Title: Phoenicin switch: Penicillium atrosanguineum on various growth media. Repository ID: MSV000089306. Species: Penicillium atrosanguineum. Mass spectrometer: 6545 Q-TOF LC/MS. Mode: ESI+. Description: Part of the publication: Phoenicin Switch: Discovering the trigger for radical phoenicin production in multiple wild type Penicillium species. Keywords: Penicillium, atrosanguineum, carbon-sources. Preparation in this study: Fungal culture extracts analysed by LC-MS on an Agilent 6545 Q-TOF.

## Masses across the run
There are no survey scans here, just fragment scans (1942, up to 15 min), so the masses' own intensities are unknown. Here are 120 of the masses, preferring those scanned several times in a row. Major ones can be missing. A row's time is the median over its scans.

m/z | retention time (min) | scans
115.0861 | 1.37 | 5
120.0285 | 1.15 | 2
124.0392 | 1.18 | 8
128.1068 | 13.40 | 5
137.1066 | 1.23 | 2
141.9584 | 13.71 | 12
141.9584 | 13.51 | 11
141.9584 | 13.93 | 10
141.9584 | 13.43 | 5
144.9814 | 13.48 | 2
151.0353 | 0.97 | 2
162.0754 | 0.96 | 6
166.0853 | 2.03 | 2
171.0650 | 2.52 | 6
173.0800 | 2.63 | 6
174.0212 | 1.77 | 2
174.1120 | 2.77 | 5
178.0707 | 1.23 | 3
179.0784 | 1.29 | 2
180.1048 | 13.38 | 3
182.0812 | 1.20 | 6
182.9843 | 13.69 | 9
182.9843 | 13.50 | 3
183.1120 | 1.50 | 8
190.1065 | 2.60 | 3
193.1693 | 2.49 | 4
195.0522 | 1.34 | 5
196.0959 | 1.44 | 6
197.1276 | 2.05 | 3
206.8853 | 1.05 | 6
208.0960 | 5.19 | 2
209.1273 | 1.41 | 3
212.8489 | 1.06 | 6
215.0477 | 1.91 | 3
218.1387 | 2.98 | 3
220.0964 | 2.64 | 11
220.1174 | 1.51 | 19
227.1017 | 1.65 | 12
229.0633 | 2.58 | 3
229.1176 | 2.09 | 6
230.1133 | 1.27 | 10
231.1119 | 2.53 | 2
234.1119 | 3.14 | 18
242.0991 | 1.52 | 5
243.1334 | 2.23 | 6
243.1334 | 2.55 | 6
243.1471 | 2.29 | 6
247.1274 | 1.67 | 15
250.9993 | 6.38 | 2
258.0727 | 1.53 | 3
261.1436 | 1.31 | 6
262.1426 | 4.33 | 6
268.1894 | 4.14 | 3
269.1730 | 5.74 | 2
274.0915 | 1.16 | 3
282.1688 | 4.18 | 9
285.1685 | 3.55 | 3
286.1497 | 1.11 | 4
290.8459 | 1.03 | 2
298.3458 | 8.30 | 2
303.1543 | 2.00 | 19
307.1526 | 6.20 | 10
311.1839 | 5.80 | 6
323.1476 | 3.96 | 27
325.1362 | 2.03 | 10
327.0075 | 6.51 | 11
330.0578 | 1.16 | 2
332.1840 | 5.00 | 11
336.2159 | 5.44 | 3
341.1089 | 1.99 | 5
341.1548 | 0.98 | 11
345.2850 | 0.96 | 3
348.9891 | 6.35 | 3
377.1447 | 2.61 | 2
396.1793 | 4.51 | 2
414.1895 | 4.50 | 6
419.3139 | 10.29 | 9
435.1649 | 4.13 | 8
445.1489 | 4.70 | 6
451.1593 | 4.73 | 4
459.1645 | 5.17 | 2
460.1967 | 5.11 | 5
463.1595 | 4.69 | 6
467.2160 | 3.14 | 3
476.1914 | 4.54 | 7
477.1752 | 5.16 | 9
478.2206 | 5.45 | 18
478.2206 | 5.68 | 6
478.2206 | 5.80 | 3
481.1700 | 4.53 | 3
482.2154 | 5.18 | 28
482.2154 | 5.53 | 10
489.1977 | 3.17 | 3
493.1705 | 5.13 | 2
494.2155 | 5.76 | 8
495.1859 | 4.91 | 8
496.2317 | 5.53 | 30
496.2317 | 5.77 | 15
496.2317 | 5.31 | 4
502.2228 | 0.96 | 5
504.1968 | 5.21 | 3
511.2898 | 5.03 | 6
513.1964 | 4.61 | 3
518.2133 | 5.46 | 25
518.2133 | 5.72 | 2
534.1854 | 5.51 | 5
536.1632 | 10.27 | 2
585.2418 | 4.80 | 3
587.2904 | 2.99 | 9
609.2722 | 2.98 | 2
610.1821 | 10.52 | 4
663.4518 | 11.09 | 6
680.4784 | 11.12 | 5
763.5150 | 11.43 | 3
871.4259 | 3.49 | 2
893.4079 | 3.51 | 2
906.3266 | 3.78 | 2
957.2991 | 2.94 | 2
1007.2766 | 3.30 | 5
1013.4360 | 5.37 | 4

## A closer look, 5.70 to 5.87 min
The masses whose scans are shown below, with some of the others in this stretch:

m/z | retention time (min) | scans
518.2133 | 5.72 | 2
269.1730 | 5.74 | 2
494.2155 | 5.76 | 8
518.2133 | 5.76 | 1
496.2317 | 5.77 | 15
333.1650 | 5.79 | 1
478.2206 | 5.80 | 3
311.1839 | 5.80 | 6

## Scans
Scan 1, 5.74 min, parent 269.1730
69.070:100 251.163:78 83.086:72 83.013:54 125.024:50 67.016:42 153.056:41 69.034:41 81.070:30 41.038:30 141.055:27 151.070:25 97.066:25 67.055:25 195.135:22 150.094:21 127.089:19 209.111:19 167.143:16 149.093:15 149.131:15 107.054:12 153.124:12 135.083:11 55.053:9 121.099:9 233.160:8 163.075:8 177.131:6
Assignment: Neutral losses: H2O to 251.163. Best ion formula, uncertain: C15H25O4+.

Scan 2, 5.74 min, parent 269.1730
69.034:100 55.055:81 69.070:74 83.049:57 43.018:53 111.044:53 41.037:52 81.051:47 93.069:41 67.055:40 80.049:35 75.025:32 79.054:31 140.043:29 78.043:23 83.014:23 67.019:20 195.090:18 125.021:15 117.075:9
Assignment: C15H25O4+; most likely C15H24O4 as [M+H]+. No structure assigned. This scan alone may not settle the call.
Structure candidates for C15H24O4 [M+H]+, most likely first:
CCCCCCCC(O)Cc1cc(O)c(C)c(=O)o1 (in silico) 0.08
4-hydroxy-6-(7-hydroxy-7-methyloctyl)-3-methylpyran-2-one, Cc1c(O)cc(CCCCCCC(C)(C)O)oc1=O 0.04
Cc1c(O)cc(CCCCCC(C)C(C)O)oc1=O (in silico) 0.04
not listed 0.84

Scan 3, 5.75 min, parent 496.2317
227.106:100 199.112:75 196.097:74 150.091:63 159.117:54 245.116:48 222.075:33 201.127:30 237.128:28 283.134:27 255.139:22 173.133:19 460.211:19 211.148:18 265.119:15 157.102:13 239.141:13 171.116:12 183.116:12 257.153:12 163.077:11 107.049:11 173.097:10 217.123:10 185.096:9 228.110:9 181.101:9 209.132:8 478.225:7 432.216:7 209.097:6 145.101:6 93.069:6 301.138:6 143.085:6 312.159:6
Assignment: Neutral losses: 2 H2O to 460.211. Best ion formula, uncertain: C28H34NO7+.

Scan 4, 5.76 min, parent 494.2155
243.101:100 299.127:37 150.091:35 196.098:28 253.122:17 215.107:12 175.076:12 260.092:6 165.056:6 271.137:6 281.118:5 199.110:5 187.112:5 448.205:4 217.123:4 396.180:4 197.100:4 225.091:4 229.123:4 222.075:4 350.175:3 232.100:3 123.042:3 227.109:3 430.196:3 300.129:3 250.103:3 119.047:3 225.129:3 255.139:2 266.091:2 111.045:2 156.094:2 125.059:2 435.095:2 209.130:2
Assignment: C28H32NO7+; most likely C28H31NO7 as [M+H]+. No structure assigned. Likely class: Carboxylic acids and derivatives.

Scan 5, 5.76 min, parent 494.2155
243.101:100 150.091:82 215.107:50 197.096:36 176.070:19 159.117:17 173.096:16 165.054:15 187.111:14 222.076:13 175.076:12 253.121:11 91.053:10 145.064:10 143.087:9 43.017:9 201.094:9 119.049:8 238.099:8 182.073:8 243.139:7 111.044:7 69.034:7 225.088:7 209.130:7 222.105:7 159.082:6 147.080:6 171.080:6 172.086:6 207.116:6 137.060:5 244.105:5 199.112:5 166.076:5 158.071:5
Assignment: C28H32NO7+; most likely C28H31NO7 as [M+H]+. No structure assigned. This scan alone may not settle the call.

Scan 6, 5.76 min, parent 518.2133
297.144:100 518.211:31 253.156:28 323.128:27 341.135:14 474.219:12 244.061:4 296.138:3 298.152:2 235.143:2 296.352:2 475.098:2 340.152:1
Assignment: Best ion formula, uncertain: C28H33NNaO7+. This scan alone may not settle the call.

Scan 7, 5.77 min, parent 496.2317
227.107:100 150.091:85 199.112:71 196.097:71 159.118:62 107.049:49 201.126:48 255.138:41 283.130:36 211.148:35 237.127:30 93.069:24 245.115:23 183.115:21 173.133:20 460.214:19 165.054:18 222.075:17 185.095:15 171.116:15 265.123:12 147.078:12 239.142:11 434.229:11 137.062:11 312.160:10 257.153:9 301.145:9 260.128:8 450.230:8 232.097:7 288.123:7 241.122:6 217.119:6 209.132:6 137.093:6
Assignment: Best ion formula, uncertain: C28H34NO7+.

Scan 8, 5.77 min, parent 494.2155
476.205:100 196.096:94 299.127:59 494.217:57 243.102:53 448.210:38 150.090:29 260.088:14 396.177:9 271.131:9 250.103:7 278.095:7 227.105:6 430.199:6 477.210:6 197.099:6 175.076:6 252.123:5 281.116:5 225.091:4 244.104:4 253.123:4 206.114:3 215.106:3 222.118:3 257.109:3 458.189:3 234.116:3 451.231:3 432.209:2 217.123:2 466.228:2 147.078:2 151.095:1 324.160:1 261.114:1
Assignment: Composition C28H32NO7+; not identified further. Likely class: Carboxylic acids and derivatives.

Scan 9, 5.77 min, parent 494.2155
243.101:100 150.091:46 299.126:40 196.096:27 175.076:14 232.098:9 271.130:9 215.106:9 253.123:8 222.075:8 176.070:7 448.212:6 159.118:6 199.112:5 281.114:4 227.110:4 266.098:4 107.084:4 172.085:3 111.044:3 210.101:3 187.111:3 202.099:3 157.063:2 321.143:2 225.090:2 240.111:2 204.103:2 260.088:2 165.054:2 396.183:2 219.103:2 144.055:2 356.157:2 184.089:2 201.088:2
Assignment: C28H32NO7+; most likely C28H31NO7 as [M+H]+. No structure assigned. Likely class: Carboxylic acids and derivatives.

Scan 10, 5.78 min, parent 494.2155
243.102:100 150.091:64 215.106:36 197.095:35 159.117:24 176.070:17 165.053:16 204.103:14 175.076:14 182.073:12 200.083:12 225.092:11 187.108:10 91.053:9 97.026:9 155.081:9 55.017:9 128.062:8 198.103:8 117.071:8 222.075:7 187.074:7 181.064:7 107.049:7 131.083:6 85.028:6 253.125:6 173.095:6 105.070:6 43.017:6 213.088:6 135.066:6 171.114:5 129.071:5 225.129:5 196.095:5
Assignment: Composition C28H32NO7+; not identified further. This scan alone may not settle the call.

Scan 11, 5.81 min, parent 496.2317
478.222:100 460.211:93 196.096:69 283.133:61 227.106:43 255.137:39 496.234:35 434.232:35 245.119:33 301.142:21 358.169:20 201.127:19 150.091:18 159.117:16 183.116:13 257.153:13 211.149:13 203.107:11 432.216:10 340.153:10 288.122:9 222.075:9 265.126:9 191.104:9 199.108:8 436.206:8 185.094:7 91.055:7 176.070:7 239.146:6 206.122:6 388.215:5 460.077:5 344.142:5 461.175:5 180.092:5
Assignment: Composition C28H34NO7+; not identified further.

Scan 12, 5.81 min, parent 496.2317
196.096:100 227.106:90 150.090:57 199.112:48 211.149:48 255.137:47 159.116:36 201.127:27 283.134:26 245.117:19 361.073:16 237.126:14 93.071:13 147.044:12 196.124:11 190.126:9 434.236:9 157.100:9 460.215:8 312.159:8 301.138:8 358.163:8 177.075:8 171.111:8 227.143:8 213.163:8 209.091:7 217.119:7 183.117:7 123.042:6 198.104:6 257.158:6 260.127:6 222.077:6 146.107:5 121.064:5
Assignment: Best ion formula, uncertain: C28H34NO7+.

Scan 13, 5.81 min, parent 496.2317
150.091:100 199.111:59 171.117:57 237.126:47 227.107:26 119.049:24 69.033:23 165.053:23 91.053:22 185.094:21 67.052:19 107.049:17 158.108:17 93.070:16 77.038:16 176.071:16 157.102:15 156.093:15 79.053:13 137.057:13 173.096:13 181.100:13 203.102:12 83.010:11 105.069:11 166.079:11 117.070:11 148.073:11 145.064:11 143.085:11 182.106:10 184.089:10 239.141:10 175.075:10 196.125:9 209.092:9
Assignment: Composition C28H34NO7+; not identified further.

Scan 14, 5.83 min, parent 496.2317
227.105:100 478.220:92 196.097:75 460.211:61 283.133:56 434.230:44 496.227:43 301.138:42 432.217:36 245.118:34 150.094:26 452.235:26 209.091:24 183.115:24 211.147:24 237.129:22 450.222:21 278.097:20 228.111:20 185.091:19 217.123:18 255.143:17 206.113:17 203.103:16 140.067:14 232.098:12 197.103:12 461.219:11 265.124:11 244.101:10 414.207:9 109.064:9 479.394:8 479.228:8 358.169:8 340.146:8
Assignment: Neutral losses: 2 H2O to 460.211, CH2O2 + H2O to 432.217. Composition C28H34NO7+; not identified further.

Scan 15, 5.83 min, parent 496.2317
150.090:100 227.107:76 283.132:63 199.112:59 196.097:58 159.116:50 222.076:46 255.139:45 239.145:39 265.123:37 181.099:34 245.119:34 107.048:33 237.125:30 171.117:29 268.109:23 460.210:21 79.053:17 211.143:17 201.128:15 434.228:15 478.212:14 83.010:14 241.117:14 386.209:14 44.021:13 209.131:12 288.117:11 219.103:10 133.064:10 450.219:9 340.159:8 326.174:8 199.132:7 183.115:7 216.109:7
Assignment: Best ion formula, uncertain: C28H34NO7+.

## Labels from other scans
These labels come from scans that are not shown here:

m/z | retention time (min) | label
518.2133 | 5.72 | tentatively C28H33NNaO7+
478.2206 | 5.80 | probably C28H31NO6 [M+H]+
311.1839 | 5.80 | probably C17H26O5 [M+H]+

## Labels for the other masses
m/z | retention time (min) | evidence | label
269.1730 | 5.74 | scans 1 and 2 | probably C15H24O4 [M+H]+
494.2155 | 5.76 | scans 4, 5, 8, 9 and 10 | probably C28H31NO7 [M+H]+
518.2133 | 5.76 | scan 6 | tentatively C28H33NNaO7+
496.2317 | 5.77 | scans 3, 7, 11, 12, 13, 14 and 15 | tentatively C28H34NO7+
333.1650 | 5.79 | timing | probably [M+Na]+ of the molecule that gives 311.1839 (C17H26O5)

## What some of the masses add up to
- At 5.80 min, 2 masses probably come from one molecule, C17H26O5: 311.1839 [M+H]+ and 333.1650 [M+Na]+.